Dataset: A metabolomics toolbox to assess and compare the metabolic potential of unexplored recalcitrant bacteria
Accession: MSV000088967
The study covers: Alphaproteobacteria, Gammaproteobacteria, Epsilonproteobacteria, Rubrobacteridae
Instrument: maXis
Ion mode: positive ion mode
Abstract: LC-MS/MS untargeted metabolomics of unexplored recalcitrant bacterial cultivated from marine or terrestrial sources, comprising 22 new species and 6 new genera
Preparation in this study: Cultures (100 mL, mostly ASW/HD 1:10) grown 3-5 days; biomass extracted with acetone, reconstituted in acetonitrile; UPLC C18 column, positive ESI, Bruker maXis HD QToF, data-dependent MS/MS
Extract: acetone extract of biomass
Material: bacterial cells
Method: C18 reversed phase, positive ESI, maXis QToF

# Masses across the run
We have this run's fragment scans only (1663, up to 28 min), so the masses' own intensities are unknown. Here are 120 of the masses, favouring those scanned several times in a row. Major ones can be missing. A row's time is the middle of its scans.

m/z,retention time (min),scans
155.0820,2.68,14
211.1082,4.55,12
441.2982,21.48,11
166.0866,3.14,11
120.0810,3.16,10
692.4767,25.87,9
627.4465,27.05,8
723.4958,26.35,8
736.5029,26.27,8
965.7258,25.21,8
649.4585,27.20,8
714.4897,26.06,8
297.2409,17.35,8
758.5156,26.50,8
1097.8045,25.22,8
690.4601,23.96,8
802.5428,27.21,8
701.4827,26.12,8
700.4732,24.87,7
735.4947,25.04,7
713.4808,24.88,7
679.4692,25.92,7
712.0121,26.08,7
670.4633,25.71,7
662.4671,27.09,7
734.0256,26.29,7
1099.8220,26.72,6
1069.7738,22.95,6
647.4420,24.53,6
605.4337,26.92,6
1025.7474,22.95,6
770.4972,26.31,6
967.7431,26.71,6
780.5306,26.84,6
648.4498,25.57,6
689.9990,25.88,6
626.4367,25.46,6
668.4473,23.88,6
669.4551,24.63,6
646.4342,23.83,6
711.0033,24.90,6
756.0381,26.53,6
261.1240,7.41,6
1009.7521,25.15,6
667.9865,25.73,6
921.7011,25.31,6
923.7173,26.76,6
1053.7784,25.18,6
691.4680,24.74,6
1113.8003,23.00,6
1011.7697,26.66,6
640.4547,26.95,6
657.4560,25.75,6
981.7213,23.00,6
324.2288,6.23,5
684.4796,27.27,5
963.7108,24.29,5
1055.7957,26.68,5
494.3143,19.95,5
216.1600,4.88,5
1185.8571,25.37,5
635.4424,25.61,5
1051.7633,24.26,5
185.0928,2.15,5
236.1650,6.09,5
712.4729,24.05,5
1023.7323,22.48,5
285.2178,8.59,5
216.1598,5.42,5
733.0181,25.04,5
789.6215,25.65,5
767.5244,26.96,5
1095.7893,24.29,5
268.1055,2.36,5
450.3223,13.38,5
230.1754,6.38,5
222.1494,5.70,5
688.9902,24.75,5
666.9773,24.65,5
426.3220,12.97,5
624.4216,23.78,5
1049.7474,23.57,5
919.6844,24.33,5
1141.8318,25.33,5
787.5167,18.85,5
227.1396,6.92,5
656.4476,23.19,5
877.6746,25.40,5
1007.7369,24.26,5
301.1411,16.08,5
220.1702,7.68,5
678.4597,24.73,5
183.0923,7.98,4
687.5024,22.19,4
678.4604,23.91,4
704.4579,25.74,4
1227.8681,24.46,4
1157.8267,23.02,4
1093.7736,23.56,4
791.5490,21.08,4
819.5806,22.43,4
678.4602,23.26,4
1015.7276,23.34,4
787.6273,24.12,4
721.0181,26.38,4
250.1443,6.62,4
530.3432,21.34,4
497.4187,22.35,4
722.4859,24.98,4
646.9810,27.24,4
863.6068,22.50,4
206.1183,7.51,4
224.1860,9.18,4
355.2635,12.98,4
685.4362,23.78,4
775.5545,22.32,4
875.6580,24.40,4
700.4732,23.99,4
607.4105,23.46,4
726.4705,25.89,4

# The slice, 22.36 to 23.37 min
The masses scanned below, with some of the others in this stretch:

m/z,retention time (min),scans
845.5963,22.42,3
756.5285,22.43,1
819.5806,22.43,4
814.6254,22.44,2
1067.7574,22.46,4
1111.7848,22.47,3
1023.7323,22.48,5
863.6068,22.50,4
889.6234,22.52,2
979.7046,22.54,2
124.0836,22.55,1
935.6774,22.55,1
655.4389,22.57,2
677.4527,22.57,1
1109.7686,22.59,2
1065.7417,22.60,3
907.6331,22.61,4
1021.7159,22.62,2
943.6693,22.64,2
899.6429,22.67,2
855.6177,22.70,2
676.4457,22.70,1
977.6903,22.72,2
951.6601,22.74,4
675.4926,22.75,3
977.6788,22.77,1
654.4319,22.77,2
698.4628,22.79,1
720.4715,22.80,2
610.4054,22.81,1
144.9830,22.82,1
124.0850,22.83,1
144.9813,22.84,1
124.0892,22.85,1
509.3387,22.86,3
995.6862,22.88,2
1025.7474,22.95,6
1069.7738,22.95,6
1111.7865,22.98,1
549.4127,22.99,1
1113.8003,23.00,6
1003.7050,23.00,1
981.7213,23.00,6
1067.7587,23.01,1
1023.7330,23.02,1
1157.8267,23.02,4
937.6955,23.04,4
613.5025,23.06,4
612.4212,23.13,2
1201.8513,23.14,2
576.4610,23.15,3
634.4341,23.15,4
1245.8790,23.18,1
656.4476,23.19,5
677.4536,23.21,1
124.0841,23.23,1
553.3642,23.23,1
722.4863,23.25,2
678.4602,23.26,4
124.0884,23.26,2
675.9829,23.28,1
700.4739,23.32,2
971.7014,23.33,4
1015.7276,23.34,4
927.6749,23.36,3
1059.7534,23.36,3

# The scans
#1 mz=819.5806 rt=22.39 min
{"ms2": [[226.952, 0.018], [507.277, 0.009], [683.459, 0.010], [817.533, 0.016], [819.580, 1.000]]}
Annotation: Best ion formula, uncertain: C42H84NaO13+. This ion alone may not settle the call.

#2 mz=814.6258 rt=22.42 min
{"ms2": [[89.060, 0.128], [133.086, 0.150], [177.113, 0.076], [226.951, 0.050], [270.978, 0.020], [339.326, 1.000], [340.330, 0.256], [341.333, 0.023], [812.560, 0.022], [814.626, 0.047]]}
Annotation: Ion C42H88NO13+, likely [M+NH4]+ of C42H84O13; structure open. Confidence 0.84.
Structure candidates for C42H84O13 [M+NH4]+, most likely first:
  19% CCCCCCCCCCCCCCCCCCCC(=O)OCCOCCOCCOCCOCCOCCOCCOCCOCCOCCOCCO (in silico)
  81% none of these
Annotated peaks:
  89.060 C4H9O2+
  133.086 C6H13O3+
  177.113 C8H17O4+
  339.326 C22H43O2+
  814.626 C42H88NO13+ (precursor)

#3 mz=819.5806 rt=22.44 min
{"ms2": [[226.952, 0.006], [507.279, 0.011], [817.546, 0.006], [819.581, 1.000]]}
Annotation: Elutes with scan 2, and the two masses fit one molecule, C42H84O13, as [M+NH4]+ there and [M+Na]+ here. The ion is then C42H84NaO13+.

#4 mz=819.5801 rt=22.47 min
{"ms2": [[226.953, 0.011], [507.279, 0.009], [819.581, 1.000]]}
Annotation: Elutes with scan 2, and the two masses fit one molecule, C42H84O13, as [M+NH4]+ there and [M+Na]+ here. So this ion is probably C42H84NaO13+.

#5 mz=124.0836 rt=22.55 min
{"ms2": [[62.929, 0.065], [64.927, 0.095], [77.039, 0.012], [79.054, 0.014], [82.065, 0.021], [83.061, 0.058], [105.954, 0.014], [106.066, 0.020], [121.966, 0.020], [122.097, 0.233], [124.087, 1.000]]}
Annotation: No confident match or formula.

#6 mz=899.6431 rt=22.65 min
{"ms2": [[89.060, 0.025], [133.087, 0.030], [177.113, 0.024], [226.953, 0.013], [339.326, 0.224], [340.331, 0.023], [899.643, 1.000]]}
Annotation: Small ions: 133.087 C6H13O3+, 89.060 C4H9O2+.

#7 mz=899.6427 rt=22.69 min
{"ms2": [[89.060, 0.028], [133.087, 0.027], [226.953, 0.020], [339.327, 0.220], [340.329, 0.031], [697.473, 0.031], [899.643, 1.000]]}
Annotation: Small ions: 133.087 C6H13O3+, 89.060 C4H9O2+.

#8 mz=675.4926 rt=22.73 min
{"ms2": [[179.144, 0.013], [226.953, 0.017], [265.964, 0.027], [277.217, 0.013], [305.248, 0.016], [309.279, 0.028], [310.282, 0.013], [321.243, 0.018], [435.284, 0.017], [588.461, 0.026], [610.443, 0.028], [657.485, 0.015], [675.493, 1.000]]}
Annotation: Ion C37H68N2NaO7+, likely [M+Na]+ of C37H68N2O7; structure open. Confidence 0.80.
Structure candidates for C37H68N2O7 [M+Na]+, most likely first:
  44% CC(C)CCCCCCCC=CCCC(=O)OC(CCCCCCCCCCCC(C)C)CC(=O)NCC(=O)NC(CO)C(=O)O
  15% CCCCCC=CCCCCCCCC(=O)OC(CCCCCCCC)CCCCCCCC(=O)NCC(=O)NC(CO)C(=O)O
  41% none of these
Annotated peaks:
  179.144 C12H19O+
  277.217 C18H29O2+
  305.248 C20H33O2+
  309.279 C20H37O2+
  657.485 C37H66N2NaO6+
  675.493 C37H68N2NaO7+ (precursor)

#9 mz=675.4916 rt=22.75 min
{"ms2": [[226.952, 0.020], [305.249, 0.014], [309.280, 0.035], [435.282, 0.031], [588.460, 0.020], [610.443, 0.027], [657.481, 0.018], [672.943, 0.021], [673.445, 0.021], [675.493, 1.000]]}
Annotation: Ion C37H68N2NaO7+, likely [M+Na]+ of C37H68N2O7; structure open. Confidence 0.83. Likely class: Carboxylic acids and derivatives.
Structure candidates for C37H68N2O7 [M+Na]+, most likely first:
  44% CC(C)CCCCCCCC=CCCC(=O)OC(CCCCCCCCCCCC(C)C)CC(=O)NCC(=O)NC(CO)C(=O)O
  15% CCCCCC=CCCCCCCCC(=O)OC(CCCCCCCC)CCCCCCCC(=O)NCC(=O)NC(CO)C(=O)O
  41% none of these
Annotated peaks:
  305.249 C20H33O2+
  309.280 C20H37O2+
  435.282 C22H40N2NaO5+
  588.460 C34H63NNaO5+
  657.481 C37H66N2NaO6+
  675.493 C37H68N2NaO7+ (precursor)

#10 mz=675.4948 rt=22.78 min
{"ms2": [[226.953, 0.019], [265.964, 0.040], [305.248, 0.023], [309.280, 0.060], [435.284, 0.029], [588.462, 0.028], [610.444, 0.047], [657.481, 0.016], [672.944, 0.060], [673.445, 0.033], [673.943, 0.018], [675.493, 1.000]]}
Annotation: Ion C37H68N2NaO7+, likely [M+Na]+ of C37H68N2O7; structure open. Confidence 0.83. Likely class: Carboxylic acids and derivatives.
Structure candidates for C37H68N2O7 [M+Na]+, most likely first:
  44% CC(C)CCCCCCCC=CCCC(=O)OC(CCCCCCCCCCCC(C)C)CC(=O)NCC(=O)NC(CO)C(=O)O
  15% CCCCCC=CCCCCCCCC(=O)OC(CCCCCCCC)CCCCCCCC(=O)NCC(=O)NC(CO)C(=O)O
  41% none of these
Annotated peaks:
  305.248 C20H33O2+
  309.280 C20H37O2+
  657.481 C37H66N2NaO6+
  675.493 C37H68N2NaO7+ (precursor)

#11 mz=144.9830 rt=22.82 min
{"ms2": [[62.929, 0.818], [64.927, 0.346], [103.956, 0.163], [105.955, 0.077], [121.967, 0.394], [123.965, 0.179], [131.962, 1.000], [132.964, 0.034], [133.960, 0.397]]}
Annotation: Likely inorganic or metal-containing ion. Confidence 0.80.

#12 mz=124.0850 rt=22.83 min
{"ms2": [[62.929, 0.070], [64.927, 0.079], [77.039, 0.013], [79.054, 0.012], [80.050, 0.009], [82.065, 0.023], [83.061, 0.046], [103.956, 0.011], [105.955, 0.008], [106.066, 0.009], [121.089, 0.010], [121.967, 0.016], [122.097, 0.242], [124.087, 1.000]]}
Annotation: Unassigned.

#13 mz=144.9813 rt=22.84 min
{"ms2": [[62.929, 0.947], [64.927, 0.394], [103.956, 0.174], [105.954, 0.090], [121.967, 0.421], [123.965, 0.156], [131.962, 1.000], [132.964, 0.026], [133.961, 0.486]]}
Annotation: Likely inorganic or metal-containing ion. Confidence 0.80.

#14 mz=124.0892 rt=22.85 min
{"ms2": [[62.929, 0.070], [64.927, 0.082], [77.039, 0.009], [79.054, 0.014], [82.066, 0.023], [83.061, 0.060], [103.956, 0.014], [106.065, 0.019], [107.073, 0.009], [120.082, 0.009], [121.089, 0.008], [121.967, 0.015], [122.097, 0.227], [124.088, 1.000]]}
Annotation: Small ions: 83.061 C4H7N2+, 82.066 C5H8N+, 79.054 C6H7+.

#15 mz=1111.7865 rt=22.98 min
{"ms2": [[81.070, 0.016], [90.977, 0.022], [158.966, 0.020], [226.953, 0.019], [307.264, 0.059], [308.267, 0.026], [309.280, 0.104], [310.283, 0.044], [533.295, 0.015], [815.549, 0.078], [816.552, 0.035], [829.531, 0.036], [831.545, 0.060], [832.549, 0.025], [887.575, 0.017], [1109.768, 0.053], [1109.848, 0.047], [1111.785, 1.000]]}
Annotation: Small ions: 81.070 C6H9+.

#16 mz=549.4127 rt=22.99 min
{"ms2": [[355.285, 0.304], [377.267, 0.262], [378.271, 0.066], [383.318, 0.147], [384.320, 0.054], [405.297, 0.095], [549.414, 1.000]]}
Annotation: Ion C31H58NaO6+, likely [M+Na]+ of C31H58O6; structure open. Confidence 0.95. Likely class: Glycerolipids.
Annotated peaks:
  355.285 C21H39O4+
  377.267 C21H38NaO4+
  383.318 C23H43O4+
  405.297 C23H42NaO4+
  549.414 C31H58NaO6+ (precursor)

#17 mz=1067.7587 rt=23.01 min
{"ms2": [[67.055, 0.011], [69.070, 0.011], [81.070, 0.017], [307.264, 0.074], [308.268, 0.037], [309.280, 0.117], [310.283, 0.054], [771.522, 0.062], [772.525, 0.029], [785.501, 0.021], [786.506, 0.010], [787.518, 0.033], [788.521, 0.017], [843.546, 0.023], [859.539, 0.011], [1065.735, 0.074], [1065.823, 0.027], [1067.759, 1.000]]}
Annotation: Small ions: 81.070 C6H9+, 69.070 C5H9+, 67.055 C5H7+.

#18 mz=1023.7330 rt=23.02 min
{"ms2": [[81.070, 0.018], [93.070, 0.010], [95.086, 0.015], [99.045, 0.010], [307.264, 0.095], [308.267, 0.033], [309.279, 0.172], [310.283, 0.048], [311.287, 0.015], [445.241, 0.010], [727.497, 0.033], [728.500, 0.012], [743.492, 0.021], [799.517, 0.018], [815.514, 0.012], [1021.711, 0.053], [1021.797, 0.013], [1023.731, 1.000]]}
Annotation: Small ions: 99.045 C5H7O2+, 95.086 C7H11+, 93.070 C7H9+, 81.070 C6H9+.

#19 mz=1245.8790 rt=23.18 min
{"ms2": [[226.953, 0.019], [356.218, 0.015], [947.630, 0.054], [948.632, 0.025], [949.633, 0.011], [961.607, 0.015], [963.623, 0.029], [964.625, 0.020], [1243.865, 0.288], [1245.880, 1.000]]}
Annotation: Best ion formula, uncertain: C65H117N10O13+.

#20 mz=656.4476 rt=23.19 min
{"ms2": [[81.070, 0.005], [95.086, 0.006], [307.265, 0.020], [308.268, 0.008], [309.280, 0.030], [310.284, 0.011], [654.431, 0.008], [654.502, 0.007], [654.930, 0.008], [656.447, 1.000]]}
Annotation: Small ions: 95.086 C7H11+, 81.070 C6H9+.

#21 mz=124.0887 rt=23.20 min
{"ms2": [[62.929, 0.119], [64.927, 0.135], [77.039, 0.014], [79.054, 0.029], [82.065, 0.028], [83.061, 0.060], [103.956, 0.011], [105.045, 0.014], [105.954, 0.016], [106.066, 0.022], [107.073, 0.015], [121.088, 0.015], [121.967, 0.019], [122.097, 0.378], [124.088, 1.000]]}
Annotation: Small ions: 83.061 C4H7N2+, 82.065 C5H8N+, 79.054 C6H7+.

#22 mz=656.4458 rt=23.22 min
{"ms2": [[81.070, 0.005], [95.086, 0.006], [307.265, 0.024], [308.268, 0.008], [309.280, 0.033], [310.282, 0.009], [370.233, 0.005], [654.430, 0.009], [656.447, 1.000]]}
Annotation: Small ions: 95.086 C7H11+, 81.070 C6H9+.

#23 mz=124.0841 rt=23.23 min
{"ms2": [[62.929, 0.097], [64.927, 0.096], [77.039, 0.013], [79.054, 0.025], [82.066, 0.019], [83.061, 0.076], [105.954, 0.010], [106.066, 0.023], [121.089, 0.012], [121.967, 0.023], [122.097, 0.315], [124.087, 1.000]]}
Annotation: No confident match or formula.

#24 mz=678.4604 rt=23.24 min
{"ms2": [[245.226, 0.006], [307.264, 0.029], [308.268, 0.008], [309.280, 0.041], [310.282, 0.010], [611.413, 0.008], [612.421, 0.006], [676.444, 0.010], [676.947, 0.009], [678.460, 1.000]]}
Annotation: Best ion formula, uncertain: C39H60N5O5+. A better scan would help confirm this. Confidence 0.64.
Annotated peaks:
  245.226 C18H29+
  307.264 C20H35O2+
  309.280 C20H37O2+
  678.460 C39H60N5O5+ (precursor)

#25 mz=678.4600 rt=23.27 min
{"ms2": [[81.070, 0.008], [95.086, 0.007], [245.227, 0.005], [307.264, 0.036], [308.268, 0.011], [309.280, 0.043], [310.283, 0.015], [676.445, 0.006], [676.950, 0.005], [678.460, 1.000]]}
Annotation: Best ion formula, uncertain: C39H60N5O5+. A better scan would help confirm this. Confidence 0.69.
Annotated peaks:
  81.070 C6H9+
  95.086 C7H11+
  245.227 C18H29+
  307.264 C20H35O2+
  309.280 C20H37O2+
  678.460 C39H60N5O5+ (precursor)

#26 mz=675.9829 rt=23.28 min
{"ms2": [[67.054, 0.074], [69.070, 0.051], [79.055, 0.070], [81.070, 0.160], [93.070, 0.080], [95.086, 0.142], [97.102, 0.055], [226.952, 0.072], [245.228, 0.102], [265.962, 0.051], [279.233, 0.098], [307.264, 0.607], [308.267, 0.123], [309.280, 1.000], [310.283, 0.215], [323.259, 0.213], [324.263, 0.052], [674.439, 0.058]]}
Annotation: Small ions: 97.102 C7H13+, 95.086 C7H11+, 93.070 C7H9+, 81.070 C6H9+, 79.055 C6H7+, 69.070 C5H9+, 67.054 C5H7+.

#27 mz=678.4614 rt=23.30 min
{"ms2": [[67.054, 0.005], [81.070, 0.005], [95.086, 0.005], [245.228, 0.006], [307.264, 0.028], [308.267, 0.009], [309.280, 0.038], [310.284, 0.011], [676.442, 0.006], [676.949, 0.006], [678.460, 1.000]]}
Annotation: Best ion formula, uncertain: C39H60N5O5+. A better scan would help confirm this. Confidence 0.64.
Annotated peaks:
  67.054 C5H7+
  81.070 C6H9+
  95.086 C7H11+
  245.228 C18H29+
  307.264 C20H35O2+
  309.280 C20H37O2+
  678.460 C39H60N5O5+ (precursor)

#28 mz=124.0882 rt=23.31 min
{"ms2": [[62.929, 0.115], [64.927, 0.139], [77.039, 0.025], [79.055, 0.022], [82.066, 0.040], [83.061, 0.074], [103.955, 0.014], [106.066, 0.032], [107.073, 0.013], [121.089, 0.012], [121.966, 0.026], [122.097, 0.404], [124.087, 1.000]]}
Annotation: Best ion formula, uncertain: C6H10N3+.

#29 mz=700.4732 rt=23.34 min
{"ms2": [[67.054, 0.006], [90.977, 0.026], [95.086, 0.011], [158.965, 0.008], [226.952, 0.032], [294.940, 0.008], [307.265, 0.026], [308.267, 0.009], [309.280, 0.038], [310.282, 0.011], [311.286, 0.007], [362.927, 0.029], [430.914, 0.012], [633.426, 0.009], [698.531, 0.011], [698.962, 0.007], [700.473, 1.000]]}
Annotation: Small ions: 95.086 C7H11+, 67.054 C5H7+.

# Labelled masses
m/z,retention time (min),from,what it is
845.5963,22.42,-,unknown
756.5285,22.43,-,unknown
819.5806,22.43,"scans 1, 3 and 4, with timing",probably [M+Na]+ of the molecule that gives 814.6254 (C42H84O13)
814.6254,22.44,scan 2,probably C42H84O13 [M+NH4]+
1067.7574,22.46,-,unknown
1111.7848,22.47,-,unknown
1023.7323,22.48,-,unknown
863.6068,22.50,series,"probably a PEG-type polymer or detergent, in a series 44.026 Da apart in neutral mass"
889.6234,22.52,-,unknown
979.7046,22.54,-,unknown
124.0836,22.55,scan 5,unknown
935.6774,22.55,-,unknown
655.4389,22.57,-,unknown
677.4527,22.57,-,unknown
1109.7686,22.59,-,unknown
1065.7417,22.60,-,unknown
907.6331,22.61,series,"probably a PEG-type polymer or detergent, in a series 44.026 Da apart in neutral mass"
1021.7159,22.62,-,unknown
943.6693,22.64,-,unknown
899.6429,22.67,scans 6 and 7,unknown
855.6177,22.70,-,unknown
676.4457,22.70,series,"probably a PEG-type polymer or detergent, in a series 44.026 Da apart in neutral mass"
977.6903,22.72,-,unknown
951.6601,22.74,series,"probably a PEG-type polymer or detergent, in a series 44.026 Da apart in neutral mass"
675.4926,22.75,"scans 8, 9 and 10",probably C37H68N2O7 [M+Na]+
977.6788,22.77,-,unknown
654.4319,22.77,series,"probably a PEG-type polymer or detergent, in a series 44.026 Da apart in neutral mass"
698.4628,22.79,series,"probably a PEG-type polymer or detergent, in a series 44.026 Da apart in neutral mass"
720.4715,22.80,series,"probably a PEG-type polymer or detergent, in a series 44.026 Da apart in neutral mass"
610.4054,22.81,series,"probably a PEG-type polymer or detergent, in a series 44.026 Da apart in neutral mass"
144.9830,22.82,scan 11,probably an inorganic or metal-containing ion
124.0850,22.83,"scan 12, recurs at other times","unknown (perhaps background, or a peak's tail)"
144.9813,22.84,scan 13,probably an inorganic or metal-containing ion
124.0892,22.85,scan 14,unknown
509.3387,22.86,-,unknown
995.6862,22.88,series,"probably a PEG-type polymer or detergent, in a series 44.026 Da apart in neutral mass"
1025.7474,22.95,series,"probably a PEG-type polymer or detergent, in a series 44.026 Da apart in neutral mass"
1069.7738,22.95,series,"probably a PEG-type polymer or detergent, in a series 44.026 Da apart in neutral mass"
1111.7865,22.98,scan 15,unknown
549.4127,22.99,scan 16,probably C31H58O6 [M+Na]+
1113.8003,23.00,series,"probably a PEG-type polymer or detergent, in a series 44.026 Da apart in neutral mass"
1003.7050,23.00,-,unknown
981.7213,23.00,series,"probably a PEG-type polymer or detergent, in a series 44.026 Da apart in neutral mass"
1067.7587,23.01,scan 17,unknown
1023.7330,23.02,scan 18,unknown
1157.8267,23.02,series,"probably a PEG-type polymer or detergent, in a series 44.026 Da apart in neutral mass"
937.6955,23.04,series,"probably a PEG-type polymer or detergent, in a series 44.026 Da apart in neutral mass"
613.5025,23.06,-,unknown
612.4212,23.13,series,"probably a PEG-type polymer or detergent, in a series 44.026 Da apart in neutral mass"
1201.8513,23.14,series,"probably a PEG-type polymer or detergent, in a series 44.026 Da apart in neutral mass"
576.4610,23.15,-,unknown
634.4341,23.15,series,"probably a PEG-type polymer or detergent, in a series 44.026 Da apart in neutral mass"
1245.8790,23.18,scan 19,tentatively C65H117N10O13+
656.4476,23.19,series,"probably a PEG-type polymer or detergent, in a series 44.026 Da apart in neutral mass"
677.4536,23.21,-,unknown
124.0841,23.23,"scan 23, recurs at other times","unknown (perhaps background, or a peak's tail)"
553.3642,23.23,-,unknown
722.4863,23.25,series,"probably a PEG-type polymer or detergent, in a series 44.026 Da apart in neutral mass"
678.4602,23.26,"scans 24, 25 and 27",tentatively C39H60N5O5+
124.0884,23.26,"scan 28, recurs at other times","tentatively C6H10N3+ (perhaps background, or a peak's tail)"
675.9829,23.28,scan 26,unknown
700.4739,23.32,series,"probably a PEG-type polymer or detergent, in a series 44.026 Da apart in neutral mass"
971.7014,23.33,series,"probably a PEG-type polymer or detergent, in a series 44.026 Da apart in neutral mass"
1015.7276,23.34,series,"probably a PEG-type polymer or detergent, in a series 44.026 Da apart in neutral mass"
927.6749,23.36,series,"probably a PEG-type polymer or detergent, in a series 44.026 Da apart in neutral mass"
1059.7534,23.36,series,"probably a PEG-type polymer or detergent, in a series 44.026 Da apart in neutral mass"

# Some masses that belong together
- At 22.44 min, 2 masses probably come from one molecule, C42H84O13: 814.6254 [M+NH4]+ and 819.5806 [M+Na]+.